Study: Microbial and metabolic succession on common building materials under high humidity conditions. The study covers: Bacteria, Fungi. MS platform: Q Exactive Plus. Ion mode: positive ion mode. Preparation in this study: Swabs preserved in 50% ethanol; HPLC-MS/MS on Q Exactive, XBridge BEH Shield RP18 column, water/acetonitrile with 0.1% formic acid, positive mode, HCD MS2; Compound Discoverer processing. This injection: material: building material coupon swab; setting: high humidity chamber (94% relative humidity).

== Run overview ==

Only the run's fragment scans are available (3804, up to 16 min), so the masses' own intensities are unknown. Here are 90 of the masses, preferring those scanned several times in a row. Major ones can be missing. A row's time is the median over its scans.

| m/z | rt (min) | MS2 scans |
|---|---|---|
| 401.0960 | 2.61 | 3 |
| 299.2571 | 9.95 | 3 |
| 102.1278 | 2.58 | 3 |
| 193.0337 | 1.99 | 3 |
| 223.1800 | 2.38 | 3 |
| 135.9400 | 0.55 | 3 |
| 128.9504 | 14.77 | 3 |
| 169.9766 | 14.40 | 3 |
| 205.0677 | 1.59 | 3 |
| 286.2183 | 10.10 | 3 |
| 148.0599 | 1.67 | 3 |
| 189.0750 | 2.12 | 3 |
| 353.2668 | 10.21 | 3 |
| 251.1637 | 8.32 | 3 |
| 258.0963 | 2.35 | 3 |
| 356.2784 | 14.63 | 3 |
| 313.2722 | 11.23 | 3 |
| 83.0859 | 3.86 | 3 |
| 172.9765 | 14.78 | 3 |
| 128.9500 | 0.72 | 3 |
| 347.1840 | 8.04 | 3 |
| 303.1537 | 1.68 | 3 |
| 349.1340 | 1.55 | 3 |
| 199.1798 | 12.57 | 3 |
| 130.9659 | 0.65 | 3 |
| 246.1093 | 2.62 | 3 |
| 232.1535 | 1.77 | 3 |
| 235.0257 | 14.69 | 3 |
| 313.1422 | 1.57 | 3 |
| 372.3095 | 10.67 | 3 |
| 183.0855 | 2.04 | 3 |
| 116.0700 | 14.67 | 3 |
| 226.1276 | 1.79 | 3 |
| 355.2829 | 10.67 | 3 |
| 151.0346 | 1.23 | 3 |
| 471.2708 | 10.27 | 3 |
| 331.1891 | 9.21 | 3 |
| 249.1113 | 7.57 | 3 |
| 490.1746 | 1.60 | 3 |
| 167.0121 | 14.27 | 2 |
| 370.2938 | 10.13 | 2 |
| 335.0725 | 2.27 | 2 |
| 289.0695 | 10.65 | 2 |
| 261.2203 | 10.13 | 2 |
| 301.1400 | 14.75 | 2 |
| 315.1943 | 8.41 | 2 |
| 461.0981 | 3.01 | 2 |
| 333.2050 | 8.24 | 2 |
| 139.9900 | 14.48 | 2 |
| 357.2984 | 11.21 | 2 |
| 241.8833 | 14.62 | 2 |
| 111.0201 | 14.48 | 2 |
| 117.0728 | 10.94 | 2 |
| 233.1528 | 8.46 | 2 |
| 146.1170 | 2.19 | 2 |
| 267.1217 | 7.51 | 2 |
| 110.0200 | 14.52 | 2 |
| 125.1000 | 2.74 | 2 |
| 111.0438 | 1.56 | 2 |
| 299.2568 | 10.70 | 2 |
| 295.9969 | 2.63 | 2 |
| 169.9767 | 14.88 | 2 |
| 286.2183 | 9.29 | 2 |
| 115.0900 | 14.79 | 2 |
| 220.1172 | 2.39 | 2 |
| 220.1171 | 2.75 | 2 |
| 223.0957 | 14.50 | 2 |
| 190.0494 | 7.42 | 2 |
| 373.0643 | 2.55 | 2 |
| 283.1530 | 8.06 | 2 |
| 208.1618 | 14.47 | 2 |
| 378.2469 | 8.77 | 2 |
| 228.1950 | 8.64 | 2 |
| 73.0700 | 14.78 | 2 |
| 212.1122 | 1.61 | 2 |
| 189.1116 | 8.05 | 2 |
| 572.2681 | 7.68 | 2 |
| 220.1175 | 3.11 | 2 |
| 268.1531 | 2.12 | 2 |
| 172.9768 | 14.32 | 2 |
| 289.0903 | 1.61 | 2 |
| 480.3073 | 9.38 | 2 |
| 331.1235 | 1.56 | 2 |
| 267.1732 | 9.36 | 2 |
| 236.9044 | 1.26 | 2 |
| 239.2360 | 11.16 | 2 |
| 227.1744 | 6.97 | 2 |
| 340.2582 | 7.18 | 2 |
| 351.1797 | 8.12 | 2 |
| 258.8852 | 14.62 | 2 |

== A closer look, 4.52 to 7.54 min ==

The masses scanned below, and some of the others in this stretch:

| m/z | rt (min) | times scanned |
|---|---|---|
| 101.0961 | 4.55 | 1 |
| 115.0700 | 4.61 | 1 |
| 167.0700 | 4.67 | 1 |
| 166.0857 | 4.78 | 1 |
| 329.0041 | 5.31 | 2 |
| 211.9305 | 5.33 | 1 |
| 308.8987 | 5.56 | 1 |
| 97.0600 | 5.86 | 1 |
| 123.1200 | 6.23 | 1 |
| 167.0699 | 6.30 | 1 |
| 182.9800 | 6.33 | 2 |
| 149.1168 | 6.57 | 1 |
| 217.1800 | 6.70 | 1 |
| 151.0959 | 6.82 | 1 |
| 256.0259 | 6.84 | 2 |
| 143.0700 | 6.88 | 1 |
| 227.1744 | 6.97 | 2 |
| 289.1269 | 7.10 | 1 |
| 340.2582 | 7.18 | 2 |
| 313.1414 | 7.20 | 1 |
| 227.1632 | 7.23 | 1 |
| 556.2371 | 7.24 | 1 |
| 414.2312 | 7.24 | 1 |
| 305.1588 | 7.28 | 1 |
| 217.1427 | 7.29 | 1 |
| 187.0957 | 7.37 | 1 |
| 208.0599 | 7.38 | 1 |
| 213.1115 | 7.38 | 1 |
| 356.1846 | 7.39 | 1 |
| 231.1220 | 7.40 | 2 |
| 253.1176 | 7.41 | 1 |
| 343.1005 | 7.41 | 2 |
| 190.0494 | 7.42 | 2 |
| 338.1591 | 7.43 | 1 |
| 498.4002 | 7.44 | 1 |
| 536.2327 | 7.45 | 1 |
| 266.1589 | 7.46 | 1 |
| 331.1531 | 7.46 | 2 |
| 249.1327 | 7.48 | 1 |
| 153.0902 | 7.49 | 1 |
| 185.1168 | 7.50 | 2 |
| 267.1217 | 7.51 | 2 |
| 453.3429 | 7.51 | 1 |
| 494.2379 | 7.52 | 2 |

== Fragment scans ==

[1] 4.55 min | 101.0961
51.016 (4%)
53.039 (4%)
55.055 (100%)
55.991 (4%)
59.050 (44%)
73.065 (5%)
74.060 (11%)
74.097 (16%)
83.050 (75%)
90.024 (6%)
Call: C6H13O+; most likely C6H12O as [M+H]+. No structure assigned.
Possible structures for C6H12O [M+H]+ (probability): 3-Hexen-1-ol, CCC=CCCO, p=27% | 1-hexen-3-ol, C=CC(O)CCC, p=7% | Methyl isobutyl ketone, CC(=O)CC(C)C, p=6% | 3-Methyl-1-penten-3-ol, C=CC(C)(O)CC, p=5% | none of these, p=55%
Peaks: 53.039 C4H5+ | 55.055 C4H7+ | 59.050 C3H7O+ | 73.065 C4H9O+

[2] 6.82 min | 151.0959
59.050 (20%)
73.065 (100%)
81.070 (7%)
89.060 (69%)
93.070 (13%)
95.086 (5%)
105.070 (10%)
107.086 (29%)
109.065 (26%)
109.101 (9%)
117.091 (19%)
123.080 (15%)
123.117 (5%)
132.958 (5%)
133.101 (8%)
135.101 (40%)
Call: C6H15O4+; most likely C6H14O4 as [M+H]+. No structure assigned.
Possible structures for C6H14O4 [M+H]+ (probability): Triethylene glycol, OCCOCCOCCO, p=26% | 1-ethoxy-2-(2-hydroperoxyethoxy)ethane, CCOCCOCCOO, p=13% | none of these, p=61%
Peaks: 59.050 C3H7O+ | 73.065 C4H9O+ | 89.060 C4H9O2+

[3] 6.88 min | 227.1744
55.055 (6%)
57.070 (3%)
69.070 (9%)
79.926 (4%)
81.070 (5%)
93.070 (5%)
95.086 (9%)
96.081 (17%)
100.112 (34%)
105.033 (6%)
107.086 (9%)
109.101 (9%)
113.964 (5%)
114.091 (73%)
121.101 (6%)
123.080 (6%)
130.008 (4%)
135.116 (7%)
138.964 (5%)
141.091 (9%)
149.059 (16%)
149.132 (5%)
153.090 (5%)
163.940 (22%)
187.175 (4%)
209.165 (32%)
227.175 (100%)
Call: Composition C12H23N2O2+; not identified further.
Peaks: 55.055 C4H7+ | 57.070 C4H9+ | 69.070 C5H9+ | 81.070 C6H9+ | 93.070 C7H9+ | 95.086 C7H11+ | 96.081 C6H10N+ | 100.112 C6H14N+ | 105.033 C7H5O+ | 107.086 C8H11+ | 109.101 C8H13+ | 114.091 C6H12NO+ | 121.101 C9H13+ | 123.080 C8H11O+ | 135.116 C10H15+ | 141.091 C8H13O2+ | 149.132 C11H17+ | 153.090 C9H13O2+ | 209.165 C12H21N2O+ | 227.175 C12H23N2O2+ precursor

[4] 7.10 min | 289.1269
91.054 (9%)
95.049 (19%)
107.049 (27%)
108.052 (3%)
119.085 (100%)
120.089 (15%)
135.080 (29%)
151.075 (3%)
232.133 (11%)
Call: C13H21O7+; most likely C13H20O7 as [M+H]+. No structure assigned.
Possible structures for C13H20O7 [M+H]+ (probability): COC(=O)C1=C2CC(O)C(C)(O)C2C(OC)OC1OC, p=10% | none of these, p=90%
Peaks: 91.054 C7H7+ | 95.049 C6H7O+ | 107.049 C7H7O+ | 119.085 C9H11+ | 135.080 C9H11O+

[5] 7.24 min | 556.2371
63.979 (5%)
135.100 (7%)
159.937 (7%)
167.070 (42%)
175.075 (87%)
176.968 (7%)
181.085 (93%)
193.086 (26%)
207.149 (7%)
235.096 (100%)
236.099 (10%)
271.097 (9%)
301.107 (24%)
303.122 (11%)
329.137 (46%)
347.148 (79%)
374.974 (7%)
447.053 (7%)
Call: C26H38NO12+; most likely C26H34O12 as [M+NH4]+. No structure assigned.
Peaks: 167.070 C9H11O3+ | 175.075 C11H11O2+ | 181.085 C10H13O3+ | 193.086 C11H13O3+ | 235.096 C13H15O4+ | 271.097 C16H15O4+ | 301.107 C17H17O5+ | 303.122 C17H19O5+ | 329.137 C19H21O5+ | 347.148 C19H23O6+

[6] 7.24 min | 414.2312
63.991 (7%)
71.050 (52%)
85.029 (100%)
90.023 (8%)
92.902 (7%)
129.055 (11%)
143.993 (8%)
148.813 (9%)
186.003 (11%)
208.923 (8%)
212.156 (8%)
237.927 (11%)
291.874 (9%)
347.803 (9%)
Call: C17H36NO10+; most likely C17H32O10 as [M+NH4]+. No structure assigned. This scan alone may not settle the call.
Peaks: 71.050 C4H7O+ | 85.029 C4H5O2+ | 129.055 C6H9O3+ | 186.003 C6H4NO6+

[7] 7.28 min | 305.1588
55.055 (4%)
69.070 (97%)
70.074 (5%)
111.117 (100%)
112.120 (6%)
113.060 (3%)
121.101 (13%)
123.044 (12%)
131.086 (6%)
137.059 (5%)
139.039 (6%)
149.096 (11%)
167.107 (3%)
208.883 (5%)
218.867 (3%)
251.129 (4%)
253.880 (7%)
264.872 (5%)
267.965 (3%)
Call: Best ion formula, uncertain: C14H25O7+. This scan alone may not settle the call.
Peaks: 55.055 C4H7+ | 69.070 C5H9+ | 111.117 C8H15+ | 121.101 C9H13+ | 123.044 C7H7O2+ | 131.086 C10H11+ | 137.059 C8H9O2+ | 139.039 C7H7O3+ | 149.096 C10H13O+

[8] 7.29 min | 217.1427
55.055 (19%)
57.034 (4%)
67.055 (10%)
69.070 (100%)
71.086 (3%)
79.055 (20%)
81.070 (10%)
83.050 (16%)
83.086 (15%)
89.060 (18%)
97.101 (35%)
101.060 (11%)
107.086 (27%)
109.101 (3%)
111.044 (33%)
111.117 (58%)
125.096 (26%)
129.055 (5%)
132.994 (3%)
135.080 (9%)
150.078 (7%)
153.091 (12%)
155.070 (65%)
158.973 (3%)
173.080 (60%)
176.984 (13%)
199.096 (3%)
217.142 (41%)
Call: C11H21O4+; most likely C11H20O4 as [M+H]+. No structure assigned.
Peaks: 55.055 C4H7+ | 67.055 C5H7+ | 69.070 C5H9+ | 79.055 C6H7+ | 81.070 C6H9+ | 83.050 C5H7O+ | 83.086 C6H11+ | 89.060 C4H9O2+ | 97.101 C7H13+ | 101.060 C5H9O2+ | 107.086 C8H11+ | 111.044 C6H7O2+ | 111.117 C8H15+ | 125.096 C8H13O+ | 129.055 C6H9O3+ | 135.080 C9H11O+ | 153.091 C9H13O2+ | 155.070 C8H11O3+ | 173.080 C8H13O4+ | 217.142 C11H21O4+ precursor

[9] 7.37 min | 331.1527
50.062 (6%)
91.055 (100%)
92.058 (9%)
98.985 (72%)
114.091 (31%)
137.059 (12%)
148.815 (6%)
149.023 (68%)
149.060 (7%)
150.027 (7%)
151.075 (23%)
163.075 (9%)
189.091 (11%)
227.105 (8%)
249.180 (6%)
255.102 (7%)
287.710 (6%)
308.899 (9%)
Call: C19H23O5+; most likely C19H22O5 as [M+H]+. No structure assigned.
Peaks: 91.055 C7H7+ | 137.059 C8H9O2+ | 149.023 C8H5O3+ | 149.060 C9H9O2+ | 151.075 C9H11O2+ | 163.075 C10H11O2+ | 189.091 C12H13O2+ | 255.102 C16H15O3+

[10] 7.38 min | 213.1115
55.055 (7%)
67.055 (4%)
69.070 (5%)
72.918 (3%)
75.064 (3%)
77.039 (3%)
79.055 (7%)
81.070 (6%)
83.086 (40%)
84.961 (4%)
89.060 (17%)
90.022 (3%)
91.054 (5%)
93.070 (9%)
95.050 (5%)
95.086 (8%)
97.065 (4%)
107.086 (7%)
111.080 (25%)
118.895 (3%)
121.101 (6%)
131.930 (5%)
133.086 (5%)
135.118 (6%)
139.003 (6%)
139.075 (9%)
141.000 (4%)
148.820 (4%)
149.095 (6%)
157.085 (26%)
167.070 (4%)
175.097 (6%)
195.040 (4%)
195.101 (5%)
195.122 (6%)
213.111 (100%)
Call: Composition C11H17O4+; not identified further.
Peaks: 55.055 C4H7+ | 67.055 C5H7+ | 69.070 C5H9+ | 77.039 C6H5+ | 79.055 C6H7+ | 81.070 C6H9+ | 83.086 C6H11+ | 89.060 C4H9O2+ | 91.054 C7H7+ | 93.070 C7H9+ | 95.050 C6H7O+ | 95.086 C7H11+ | 97.065 C6H9O+ | 107.086 C8H11+ | 111.080 C7H11O+ | 121.101 C9H13+ | 133.086 C6H13O3+ | 135.118 C10H15+ | 139.075 C8H11O2+ | 149.095 C10H13O+ | 157.085 C8H13O3+ | 167.070 C9H11O3+ | 175.097 C8H15O4+ | 195.101 C11H15O3+ | 213.111 C11H17O4+ precursor

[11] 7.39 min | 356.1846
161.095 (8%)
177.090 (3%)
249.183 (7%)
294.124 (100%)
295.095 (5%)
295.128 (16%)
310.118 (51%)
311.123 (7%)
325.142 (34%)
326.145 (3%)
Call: [M+H]+, C21H25NO4, COc1cc2c(cc1OC)-c1c(OC)c(OC)cc3c1C(C2)N(C)CC3, Glaucine [level 2].
Peaks: 294.124 C19H18O3+• | 310.118 C19H18O4+• | 325.142 C20H21O4+

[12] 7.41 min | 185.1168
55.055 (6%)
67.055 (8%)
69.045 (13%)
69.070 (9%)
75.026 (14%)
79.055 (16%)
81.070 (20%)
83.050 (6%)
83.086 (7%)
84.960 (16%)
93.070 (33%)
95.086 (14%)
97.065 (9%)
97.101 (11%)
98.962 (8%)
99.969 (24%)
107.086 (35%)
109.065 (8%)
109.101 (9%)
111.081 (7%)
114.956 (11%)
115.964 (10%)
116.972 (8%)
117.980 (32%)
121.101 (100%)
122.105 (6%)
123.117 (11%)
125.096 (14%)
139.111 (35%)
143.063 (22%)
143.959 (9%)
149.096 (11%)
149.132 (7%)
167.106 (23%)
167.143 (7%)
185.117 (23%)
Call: C10H17O3+; most likely C10H16O3 as [M+H]+. No structure assigned.
Peaks: 55.055 C4H7+ | 67.055 C5H7+ | 69.070 C5H9+ | 79.055 C6H7+ | 81.070 C6H9+ | 83.050 C5H7O+ | 83.086 C6H11+ | 93.070 C7H9+ | 95.086 C7H11+ | 97.065 C6H9O+ | 97.101 C7H13+ | 107.086 C8H11+ | 109.065 C7H9O+ | 109.101 C8H13+ | 111.081 C7H11O+ | 121.101 C9H13+ | 123.117 C9H15+ | 125.096 C8H13O+ | 139.111 C9H15O+ | 149.096 C10H13O+ | 167.106 C10H15O2+ | 185.117 C10H17O3+ precursor

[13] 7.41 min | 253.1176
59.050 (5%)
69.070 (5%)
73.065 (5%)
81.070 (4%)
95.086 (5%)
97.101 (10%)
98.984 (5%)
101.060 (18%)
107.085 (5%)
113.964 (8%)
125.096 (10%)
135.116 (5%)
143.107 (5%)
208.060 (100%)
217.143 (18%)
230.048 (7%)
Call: Best ion formula, uncertain: C12H17N2O4+.
Peaks: 59.050 C3H7O+ | 69.070 C5H9+ | 73.065 C4H9O+ | 81.070 C6H9+ | 95.086 C7H11+ | 97.101 C7H13+ | 101.060 C5H9O2+ | 107.085 C8H11+ | 125.096 C8H13O+ | 135.116 C10H15+ | 143.107 C8H15O2+ | 208.060 C10H10NO4+

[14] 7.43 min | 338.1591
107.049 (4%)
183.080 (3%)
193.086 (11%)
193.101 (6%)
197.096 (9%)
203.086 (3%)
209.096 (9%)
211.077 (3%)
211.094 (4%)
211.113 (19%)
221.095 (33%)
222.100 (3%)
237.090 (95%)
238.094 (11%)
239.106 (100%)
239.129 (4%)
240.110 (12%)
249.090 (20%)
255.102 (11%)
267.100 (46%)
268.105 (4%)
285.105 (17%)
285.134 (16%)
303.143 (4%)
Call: C17H24NO6+; most likely C17H20O6 as [M+NH4]+. No structure assigned.
Peaks: 193.086 C11H13O3+ | 193.101 C15H13+ | 197.096 C14H13O+ | 209.096 C15H13O+ | 221.095 C16H13O+ | 237.090 C16H13O2+ | 239.106 C16H15O2+ | 249.090 C17H13O2+ | 255.102 C16H15O3+ | 267.100 C17H15O3+ | 285.134 C14H21O6+

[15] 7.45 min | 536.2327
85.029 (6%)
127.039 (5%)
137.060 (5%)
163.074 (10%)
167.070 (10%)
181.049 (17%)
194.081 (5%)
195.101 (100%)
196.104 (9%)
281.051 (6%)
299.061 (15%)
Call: C23H38NO13+; most likely C23H34O13 as [M+NH4]+. No structure assigned.
Peaks: 85.029 C4H5O2+ | 127.039 C6H7O3+ | 137.060 C8H9O2+ | 167.070 C9H11O3+ | 181.049 C9H9O4+ | 194.081 C10H12NO3+ | 195.101 C11H15O3+ | 281.051 C9H13O10+ | 299.061 C9H15O11+

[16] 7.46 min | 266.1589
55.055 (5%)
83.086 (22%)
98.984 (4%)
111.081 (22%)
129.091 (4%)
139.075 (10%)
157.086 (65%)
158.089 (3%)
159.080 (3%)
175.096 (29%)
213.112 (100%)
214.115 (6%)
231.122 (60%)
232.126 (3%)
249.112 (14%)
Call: Tentatively the lipid MG 8:1;O2 (C11H20O6, [M+NH4]+).
Peaks: 55.055 C4H7+ | 83.086 C6H11+ | 111.081 C7H11O+ | 139.075 C8H11O2+ | 157.086 C8H13O3+ | 175.096 C8H15O4+ | 213.112 C11H17O4+ | 231.122 C11H19O5+

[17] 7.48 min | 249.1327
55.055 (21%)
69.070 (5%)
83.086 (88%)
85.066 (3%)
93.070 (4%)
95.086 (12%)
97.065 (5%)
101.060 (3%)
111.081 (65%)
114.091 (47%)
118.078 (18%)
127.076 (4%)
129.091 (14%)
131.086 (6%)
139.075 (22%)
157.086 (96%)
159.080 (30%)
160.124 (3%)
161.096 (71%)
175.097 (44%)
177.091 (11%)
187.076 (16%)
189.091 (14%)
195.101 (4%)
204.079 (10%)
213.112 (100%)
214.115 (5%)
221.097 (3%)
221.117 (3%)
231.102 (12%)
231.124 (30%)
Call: Elutes with scan 16, and together they fit one molecule, C11H20O6, as [M+NH4]+ there and [M+H]+ here. Tentatively the lipid MG 8:1;O2 (C11H20O6, [M+H]+).
Peaks: 55.055 C4H7+ | 69.070 C5H9+ | 83.086 C6H11+ | 93.070 C7H9+ | 95.086 C7H11+ | 97.065 C6H9O+ | 111.081 C7H11O+ | 118.078 C9H10+• | 129.091 C7H13O2+ | 131.086 C10H11+ | 139.075 C8H11O2+ | 157.086 C8H13O3+ | 159.080 C11H11O+ | 175.097 C8H15O4+ | 177.091 C11H13O2+ | 213.112 C11H17O4+

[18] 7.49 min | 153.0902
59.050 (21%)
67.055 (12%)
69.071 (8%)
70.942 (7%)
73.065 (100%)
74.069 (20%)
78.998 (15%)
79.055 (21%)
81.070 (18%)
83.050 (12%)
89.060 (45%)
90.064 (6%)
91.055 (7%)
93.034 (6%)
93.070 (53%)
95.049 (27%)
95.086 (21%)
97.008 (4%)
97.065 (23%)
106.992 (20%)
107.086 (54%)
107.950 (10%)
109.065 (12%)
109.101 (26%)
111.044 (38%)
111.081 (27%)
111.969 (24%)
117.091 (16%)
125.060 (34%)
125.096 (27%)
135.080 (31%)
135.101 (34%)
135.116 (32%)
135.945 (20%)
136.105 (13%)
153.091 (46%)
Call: C9H13O2+; most likely C9H12O2 as [M+H]+. No structure assigned.
Peaks: 59.050 C3H7O+ | 67.055 C5H7+ | 69.071 C5H9+ | 73.065 C4H9O+ | 79.055 C6H7+ | 81.070 C6H9+ | 83.050 C5H7O+ | 91.055 C7H7+ | 93.034 C6H5O+ | 93.070 C7H9+ | 95.049 C6H7O+ | 95.086 C7H11+ | 97.065 C6H9O+ | 107.086 C8H11+ | 109.065 C7H9O+ | 109.101 C8H13+ | 111.044 C6H7O2+ | 111.081 C7H11O+ | 125.060 C7H9O2+ | 125.096 C8H13O+ | 135.080 C9H11O+ | 153.091 C9H13O2+ precursor

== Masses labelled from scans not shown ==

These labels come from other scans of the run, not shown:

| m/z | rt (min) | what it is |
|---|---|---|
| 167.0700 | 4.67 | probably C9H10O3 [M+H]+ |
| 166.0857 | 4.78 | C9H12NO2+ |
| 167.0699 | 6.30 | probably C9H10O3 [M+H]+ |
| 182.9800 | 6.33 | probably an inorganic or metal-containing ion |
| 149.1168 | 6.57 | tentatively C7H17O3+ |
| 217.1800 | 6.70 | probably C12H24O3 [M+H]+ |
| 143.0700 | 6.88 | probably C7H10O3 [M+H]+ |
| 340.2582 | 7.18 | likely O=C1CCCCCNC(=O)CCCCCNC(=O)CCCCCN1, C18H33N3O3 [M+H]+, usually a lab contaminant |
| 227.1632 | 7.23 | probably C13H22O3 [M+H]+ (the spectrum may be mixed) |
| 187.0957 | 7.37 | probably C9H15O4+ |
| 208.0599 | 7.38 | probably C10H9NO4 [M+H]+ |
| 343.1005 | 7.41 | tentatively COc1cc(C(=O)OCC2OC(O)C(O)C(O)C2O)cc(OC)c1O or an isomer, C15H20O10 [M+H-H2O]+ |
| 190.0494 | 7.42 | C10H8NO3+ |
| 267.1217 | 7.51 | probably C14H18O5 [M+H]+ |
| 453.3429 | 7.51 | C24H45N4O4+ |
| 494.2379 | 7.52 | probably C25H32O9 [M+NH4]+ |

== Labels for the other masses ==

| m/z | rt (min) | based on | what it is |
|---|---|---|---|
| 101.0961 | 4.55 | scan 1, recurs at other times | probably C6H12O [M+H]+ (perhaps background, or a peak's tail) |
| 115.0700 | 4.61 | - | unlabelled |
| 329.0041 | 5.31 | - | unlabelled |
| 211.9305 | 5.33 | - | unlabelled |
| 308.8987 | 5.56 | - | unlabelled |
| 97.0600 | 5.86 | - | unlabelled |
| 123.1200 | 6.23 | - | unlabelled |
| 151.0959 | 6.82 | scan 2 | probably C6H14O4 [M+H]+ |
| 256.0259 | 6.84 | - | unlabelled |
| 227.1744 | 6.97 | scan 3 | C12H23N2O2+ |
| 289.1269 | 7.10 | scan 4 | probably C13H20O7 [M+H]+ |
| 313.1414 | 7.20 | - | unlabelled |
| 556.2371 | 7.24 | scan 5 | probably C26H34O12 [M+NH4]+ |
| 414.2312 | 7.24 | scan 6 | probably C17H32O10 [M+NH4]+ |
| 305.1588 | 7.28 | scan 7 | tentatively C14H25O7+ |
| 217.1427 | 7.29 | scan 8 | probably C11H20O4 [M+H]+ |
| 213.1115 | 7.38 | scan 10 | C11H17O4+ |
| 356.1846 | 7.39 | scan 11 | putatively Glaucine, C21H25NO4 [M+H]+ |
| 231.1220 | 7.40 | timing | probably [M+H-H2O]+ of the molecule that gives 249.1327 (tentatively MG 8:1;O2) |
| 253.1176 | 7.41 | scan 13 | tentatively C12H17N2O4+ |
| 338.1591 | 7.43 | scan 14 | probably C17H20O6 [M+NH4]+ |
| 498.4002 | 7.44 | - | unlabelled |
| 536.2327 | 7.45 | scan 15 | probably C23H34O13 [M+NH4]+ |
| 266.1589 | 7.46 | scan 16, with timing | probably [M+NH4]+ of the molecule that gives 249.1327 (tentatively MG 8:1;O2) |
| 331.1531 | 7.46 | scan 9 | probably C19H22O5 [M+H]+ |
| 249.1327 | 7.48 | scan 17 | tentatively MG 8:1;O2, C11H20O6 [M+H]+ |
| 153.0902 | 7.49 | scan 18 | probably C9H12O2 [M+H]+ |
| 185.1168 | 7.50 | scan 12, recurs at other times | probably C10H16O3 [M+H]+ (perhaps background, or a peak's tail) |

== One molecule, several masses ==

- At 7.48 min, 3 masses probably come from one molecule, tentatively MG 8:1;O2 (C11H20O6): 249.1327 [M+H]+, 266.1589 [M+NH4]+ and 231.1220 [M+H-H2O]+.